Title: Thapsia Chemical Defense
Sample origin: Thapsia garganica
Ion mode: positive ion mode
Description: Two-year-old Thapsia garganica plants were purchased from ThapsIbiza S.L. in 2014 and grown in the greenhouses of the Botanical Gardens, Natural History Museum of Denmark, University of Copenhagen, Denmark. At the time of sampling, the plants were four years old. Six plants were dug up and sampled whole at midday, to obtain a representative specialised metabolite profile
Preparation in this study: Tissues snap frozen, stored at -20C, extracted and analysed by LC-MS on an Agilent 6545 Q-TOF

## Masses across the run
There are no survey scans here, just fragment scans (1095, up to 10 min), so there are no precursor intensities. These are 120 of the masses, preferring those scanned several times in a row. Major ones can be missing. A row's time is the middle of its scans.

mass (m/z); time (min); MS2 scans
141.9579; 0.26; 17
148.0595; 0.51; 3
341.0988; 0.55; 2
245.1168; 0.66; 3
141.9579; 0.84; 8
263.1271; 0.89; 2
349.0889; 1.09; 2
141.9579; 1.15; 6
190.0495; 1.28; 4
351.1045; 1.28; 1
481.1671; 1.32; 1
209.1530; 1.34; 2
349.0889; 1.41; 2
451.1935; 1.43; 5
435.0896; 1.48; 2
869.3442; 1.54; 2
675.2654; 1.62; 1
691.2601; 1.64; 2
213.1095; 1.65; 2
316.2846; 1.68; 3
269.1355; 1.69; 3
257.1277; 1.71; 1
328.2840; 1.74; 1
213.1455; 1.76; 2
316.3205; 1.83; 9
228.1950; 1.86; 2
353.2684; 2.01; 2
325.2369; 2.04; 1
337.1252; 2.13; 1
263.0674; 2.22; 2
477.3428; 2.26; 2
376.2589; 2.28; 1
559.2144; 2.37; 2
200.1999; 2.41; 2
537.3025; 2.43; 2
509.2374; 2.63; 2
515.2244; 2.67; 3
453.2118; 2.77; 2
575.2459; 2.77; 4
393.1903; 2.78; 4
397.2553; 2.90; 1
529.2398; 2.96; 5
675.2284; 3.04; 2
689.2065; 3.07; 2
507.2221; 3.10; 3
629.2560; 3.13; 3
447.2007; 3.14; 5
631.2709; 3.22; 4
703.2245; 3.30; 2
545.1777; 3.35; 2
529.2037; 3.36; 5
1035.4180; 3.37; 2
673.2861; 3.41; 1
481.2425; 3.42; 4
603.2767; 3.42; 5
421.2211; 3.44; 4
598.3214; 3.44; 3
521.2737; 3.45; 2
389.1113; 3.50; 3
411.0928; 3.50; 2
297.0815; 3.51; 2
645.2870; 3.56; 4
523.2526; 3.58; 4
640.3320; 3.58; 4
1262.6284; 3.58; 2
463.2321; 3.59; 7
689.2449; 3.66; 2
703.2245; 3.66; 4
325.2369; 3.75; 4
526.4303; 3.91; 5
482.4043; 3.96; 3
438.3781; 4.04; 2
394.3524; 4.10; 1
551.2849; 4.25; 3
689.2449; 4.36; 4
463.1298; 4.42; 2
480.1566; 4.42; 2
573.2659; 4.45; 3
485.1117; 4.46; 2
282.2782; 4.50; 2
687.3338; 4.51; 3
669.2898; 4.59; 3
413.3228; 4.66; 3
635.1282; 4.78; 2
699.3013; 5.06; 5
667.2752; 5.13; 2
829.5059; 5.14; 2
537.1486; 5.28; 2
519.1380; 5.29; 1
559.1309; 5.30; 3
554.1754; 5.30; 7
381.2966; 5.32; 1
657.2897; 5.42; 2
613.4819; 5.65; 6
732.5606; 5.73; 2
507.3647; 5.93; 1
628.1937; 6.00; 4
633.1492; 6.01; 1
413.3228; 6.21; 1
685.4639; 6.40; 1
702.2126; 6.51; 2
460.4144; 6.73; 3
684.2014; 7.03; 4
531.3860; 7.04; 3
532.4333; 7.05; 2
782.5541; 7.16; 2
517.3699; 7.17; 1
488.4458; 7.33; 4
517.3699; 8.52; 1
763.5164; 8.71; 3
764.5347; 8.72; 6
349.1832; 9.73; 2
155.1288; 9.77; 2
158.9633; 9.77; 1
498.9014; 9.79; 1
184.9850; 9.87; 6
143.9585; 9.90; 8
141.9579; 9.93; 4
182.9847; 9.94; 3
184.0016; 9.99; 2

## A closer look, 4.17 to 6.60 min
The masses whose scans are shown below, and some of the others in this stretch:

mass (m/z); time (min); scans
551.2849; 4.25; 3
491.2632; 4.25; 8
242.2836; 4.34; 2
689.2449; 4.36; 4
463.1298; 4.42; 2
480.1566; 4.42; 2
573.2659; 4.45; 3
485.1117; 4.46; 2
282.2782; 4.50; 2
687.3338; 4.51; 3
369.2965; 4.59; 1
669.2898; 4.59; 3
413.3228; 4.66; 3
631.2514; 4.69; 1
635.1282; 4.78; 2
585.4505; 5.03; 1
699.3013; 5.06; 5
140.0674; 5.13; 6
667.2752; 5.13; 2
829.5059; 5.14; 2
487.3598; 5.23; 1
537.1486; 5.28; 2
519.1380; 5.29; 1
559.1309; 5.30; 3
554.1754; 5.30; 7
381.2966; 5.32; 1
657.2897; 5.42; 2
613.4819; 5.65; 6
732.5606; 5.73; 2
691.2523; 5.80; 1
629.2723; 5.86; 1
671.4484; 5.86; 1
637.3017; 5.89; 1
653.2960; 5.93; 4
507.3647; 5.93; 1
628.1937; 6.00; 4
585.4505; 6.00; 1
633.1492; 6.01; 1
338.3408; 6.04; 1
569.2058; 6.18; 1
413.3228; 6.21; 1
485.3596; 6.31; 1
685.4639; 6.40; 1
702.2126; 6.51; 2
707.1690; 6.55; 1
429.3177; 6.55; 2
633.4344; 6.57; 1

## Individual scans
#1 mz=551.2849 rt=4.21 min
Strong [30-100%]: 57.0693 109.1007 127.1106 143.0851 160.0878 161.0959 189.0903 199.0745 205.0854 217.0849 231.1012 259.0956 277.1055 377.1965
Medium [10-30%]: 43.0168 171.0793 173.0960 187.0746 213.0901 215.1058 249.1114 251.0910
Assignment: Likely formula C29H42O10 ([M+H]+, ion C29H43O10+). Estimated probability 0.81.
Structure candidates for C29H44O11 [M+H-H2O]+, most likely first:
  CCCCCCCC(=O)OC1C(O)C(C)=C2C1C(C)(OC(C)=O)CC(OC(=O)CCC)C1(O)C2OC(=O)C1(C)O, p=0.11
  something else, p=0.89

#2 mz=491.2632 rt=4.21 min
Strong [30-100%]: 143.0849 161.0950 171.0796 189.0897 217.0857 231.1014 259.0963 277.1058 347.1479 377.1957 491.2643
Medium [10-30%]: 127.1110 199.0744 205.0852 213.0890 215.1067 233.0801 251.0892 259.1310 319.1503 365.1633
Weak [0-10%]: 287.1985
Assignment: Fragment formulas: 231.1014 C14H15O3+, 143.0849 C11H11+. Likely formula C27H38O8 ([M+H]+, ion C27H39O8+). Estimated probability 0.76.

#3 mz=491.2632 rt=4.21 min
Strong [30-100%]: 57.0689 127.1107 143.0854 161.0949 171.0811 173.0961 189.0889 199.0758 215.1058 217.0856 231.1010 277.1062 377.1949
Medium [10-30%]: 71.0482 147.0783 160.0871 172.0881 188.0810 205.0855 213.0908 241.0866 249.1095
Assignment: Likely formula C27H38O8 ([M+H]+, ion C27H39O8+). A better scan would help confirm this. Estimated probability 0.76.

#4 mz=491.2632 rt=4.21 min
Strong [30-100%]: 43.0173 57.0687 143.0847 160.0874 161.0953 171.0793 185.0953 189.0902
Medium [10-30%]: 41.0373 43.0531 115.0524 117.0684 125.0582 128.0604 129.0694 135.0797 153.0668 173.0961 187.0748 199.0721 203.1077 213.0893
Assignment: Assigned product ions: 189.0902 C12H13O2+, 143.0847 C11H11+, 57.0687 C4H9+, 43.0173 C2H3O+. Likely formula C27H38O8 ([M+H]+, ion C27H39O8+). Estimated probability 0.79.

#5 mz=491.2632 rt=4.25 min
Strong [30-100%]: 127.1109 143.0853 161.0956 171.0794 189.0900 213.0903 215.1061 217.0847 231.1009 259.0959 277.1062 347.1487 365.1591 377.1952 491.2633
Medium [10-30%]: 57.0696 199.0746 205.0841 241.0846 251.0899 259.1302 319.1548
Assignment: Likely formula C27H38O8 ([M+H]+, ion C27H39O8+). A better scan would help confirm this. Estimated probability 0.76.

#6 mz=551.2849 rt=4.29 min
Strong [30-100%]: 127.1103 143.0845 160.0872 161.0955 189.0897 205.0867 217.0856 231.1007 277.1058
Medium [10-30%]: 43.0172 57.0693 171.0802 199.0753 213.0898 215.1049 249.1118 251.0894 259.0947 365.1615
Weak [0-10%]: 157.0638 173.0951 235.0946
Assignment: Likely formula C29H42O10 ([M+H]+, ion C29H43O10+). Estimated probability 0.80.
Structure candidates for C29H44O11 [M+H-H2O]+, most likely first:
  CCCCCCCC(=O)OC1C(O)C(C)=C2C1C(C)(OC(C)=O)CC(OC(=O)CCC)C1(O)C2OC(=O)C1(C)O, p=0.11
  something else, p=0.89

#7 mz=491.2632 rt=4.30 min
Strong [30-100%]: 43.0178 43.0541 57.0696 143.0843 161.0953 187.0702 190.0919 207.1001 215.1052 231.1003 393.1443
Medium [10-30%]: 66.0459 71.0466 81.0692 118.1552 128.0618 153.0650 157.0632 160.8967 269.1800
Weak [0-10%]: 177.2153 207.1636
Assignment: Likely formula C27H38O8 ([M+H]+, ion C27H39O8+). A better scan would help confirm this. Estimated probability 0.76.

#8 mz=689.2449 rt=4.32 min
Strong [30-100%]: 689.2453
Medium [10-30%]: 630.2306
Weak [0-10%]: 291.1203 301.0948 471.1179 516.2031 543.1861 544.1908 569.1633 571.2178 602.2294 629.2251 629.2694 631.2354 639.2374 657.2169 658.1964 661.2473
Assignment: Precursor loses CO to 661.2473, CH4O to 657.2169, C6H10O4 to 543.1861.

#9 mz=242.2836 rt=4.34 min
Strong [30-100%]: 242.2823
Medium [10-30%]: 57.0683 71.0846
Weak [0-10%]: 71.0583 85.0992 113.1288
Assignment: The ion is C16H36N+. A better scan would help confirm this.

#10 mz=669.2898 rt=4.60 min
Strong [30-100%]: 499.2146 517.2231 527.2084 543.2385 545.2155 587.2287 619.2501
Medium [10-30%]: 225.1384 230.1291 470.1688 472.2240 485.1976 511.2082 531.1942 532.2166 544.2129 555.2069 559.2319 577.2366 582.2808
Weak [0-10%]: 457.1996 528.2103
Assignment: Fragments: 619.2501 C36H35N4O6+, 587.2287 C35H31N4O5+, 545.2155 C32H33O8+. Likely formula C37H40N4O8 ([M+H]+, ion C37H41N4O8+). Estimated probability 0.77.

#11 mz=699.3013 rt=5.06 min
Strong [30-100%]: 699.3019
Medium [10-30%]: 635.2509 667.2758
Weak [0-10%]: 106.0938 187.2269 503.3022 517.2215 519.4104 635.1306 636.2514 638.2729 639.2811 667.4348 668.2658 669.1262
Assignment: Ion formula probably C38H43N4O9+. Estimated probability 0.52.
Structure candidates for C38H42N4O9 [M+H]+, most likely first:
  COC(=O)CCC1=C(CC(=O)OC)c2cc3[nH]c(cc4nc(cc5[nH]c(cc1n2)c(CCC(=O)OC)c5CC(=O)OC)C(C)(C)C4=O)c(C)c3C, p=0.18
  COC(=O)CCC1=C(CC(=O)OC)c2cc3[nH]c(cc4nc(cc5[nH]c(cc1n2)c(CCC(=O)OC)c5CC(=O)OC)C(=O)C4(C)C)c(C)c3C, p=0.11
  something else, p=0.71

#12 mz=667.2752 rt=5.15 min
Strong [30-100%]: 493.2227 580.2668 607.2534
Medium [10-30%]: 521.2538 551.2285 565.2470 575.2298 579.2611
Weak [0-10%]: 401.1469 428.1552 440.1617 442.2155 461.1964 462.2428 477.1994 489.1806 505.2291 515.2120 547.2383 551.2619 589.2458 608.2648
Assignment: Likely formula C37H38N4O8 ([M+H]+, ion C37H39N4O8+). A better scan would help confirm this. Estimated probability 0.75.

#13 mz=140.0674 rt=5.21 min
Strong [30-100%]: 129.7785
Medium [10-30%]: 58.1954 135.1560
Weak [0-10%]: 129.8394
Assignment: Ion formula probably C5H11NNaO2+. A better scan would help confirm this. Some main peaks are unassigned, so the spectrum may be mixed.

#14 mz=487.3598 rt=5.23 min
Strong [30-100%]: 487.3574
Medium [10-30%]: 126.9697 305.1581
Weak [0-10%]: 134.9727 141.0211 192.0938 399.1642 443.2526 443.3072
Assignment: Ion formula probably C25H52NaO7+. A better scan would help confirm this.

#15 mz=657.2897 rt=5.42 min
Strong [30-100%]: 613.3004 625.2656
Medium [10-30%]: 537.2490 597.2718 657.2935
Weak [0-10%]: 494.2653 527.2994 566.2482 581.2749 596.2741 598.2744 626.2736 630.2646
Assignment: Ion formula probably C36H41N4O8+. A better scan would help confirm this. Estimated probability 0.70.

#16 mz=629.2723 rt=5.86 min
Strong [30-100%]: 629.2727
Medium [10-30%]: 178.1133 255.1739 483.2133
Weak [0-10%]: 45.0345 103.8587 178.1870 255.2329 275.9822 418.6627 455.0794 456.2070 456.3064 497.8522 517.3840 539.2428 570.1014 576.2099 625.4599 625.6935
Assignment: Ion formula probably C36H38N4NaO5+. This ion alone may not settle the call. Estimated probability 0.69.

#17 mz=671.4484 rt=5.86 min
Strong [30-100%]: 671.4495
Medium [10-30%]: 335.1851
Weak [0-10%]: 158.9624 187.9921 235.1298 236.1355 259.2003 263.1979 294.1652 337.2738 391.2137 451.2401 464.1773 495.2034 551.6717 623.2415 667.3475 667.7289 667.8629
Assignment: Ion formula probably C38H64NaO8+. A better scan would help confirm this. Estimated probability 0.87.

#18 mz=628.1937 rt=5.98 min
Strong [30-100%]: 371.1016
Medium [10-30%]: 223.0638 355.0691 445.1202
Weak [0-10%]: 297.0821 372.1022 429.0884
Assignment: Reads as siloxane background ion. Estimated probability 0.95.

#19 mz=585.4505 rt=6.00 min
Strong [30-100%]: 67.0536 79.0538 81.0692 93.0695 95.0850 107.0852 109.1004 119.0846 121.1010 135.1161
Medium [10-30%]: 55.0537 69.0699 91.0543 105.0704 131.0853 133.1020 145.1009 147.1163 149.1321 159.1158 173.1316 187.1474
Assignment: The ion is C37H61O5+. A better scan would help confirm this. Estimated probability 0.96.

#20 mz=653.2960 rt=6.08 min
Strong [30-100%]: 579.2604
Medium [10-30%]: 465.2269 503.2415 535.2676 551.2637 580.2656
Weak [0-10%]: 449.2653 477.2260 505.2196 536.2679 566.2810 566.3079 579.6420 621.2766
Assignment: Ion formula probably C37H41N4O7+. Estimated probability 0.68.
Structure candidates for C37H40N4O7 [M+H]+, most likely first:
  C=Cc1c2[nH]c(c1C)C=C1N=C(C(=C(O)C(=O)OC)C3=NC(=CC4=NC(=C2)C(C)=C4CC)C(C)=C3C(=O)OC)C(CCC(=O)OC)C1C, p=0.12
  C=Cc1c(C)c2cc3nc(c4c5nc(cc6[nH]c(cc1[nH]2)c(C)c6CC)C(C)=C5C(=O)OC4(OC)C(=O)OC)C(CCC(=O)OC)C3C, p=0.07
  C=CC1=C(C)C2=NC1=CC1=NC(=C(CC)C1=CO)C=C1N=C(C(CC(=O)OC)=C3NC(=C2)C(C)C3CCC(=O)OC)C(C(=O)OC)=C1C, p=0.05
  something else, p=0.76

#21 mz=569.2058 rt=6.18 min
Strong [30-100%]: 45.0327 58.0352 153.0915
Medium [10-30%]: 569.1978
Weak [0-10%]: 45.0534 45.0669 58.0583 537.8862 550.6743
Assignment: [M+H]+ of C30H33ClN2O7; best candidate, uncertain: CCC(=O)c1ccc(Cl)cc1-c1cc(=O)n(C(CCOC(C)(C)C)C(=O)Nc2ccc(C(=O)O)cc2)cc1OC. A better scan would help confirm this. Estimated probability 0.66.
Structure candidates for C30H33ClN2O7 [M+H]+, most likely first:
  CCC(=O)c1ccc(Cl)cc1-c1cc(=O)n(C(CCOC(C)(C)C)C(=O)Nc2ccc(C(=O)O)cc2)cc1OC, p=0.66
  something else, p=0.34

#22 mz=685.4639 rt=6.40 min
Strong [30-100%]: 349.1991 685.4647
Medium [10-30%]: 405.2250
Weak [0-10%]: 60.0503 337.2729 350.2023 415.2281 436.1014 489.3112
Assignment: Candidate ion formulas, none certain: C39H66NaO8+ 0.16.

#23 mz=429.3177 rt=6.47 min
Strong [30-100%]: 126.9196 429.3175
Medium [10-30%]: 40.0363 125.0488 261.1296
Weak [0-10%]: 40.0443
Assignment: Ion formula probably C22H46NaO6+. A better scan would help confirm this.

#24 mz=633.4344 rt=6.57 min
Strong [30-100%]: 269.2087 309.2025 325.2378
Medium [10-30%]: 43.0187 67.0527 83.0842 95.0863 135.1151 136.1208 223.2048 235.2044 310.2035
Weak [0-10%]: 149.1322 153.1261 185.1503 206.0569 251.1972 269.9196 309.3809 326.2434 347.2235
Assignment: Ion formula probably C35H62NaO8+. This ion alone may not settle the call. Estimated probability 0.55.

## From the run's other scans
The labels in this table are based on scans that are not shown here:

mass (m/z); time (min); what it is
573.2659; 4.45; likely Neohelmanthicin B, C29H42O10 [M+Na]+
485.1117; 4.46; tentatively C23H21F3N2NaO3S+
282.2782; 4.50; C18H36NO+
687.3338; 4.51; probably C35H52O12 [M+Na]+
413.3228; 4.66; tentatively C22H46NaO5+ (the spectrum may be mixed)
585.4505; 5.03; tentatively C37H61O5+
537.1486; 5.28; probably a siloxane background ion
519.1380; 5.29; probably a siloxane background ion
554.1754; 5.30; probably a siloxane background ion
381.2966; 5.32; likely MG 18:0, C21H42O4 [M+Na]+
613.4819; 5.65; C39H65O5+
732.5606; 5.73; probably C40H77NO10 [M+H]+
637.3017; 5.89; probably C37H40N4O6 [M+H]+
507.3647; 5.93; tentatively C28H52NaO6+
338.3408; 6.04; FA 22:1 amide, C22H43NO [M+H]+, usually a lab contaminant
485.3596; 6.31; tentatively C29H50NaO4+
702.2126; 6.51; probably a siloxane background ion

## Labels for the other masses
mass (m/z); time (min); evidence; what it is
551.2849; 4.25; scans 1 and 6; probably C29H42O10 [M+H]+
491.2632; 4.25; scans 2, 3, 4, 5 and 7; probably C27H38O8 [M+H]+
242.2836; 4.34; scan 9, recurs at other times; probably C16H36N+ (perhaps background, or a peak's tail)
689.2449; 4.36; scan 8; unknown
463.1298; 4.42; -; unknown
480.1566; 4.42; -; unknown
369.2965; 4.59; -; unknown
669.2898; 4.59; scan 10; probably C37H40N4O8 [M+H]+
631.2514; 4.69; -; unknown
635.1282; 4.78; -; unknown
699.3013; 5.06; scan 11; tentatively C38H43N4O9+
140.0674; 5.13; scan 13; tentatively C5H11NNaO2+ (the spectrum may be mixed)
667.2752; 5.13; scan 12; probably C37H38N4O8 [M+H]+
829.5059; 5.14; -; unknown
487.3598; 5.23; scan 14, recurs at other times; tentatively C25H52NaO7+ (perhaps background, or a peak's tail)
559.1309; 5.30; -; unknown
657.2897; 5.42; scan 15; tentatively C36H41N4O8+
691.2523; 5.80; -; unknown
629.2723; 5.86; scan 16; tentatively C36H38N4NaO5+
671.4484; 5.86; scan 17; tentatively C38H64NaO8+
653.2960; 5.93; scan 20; tentatively C37H41N4O7+
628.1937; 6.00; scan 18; probably a siloxane background ion
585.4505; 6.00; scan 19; probably C37H61O5+
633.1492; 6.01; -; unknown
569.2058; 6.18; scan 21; tentatively CCC(=O)c1ccc(Cl)cc1-c1cc(=O)n(C(CCOC(C)(C)C)C(=O)Nc2ccc(C(=O)O)cc2)cc1OC, C30H33ClN2O7 [M+H]+
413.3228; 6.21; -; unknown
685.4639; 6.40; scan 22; unknown
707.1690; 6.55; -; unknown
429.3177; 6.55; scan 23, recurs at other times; tentatively C22H46NaO6+ (perhaps background, or a peak's tail)
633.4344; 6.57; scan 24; tentatively C35H62NaO8+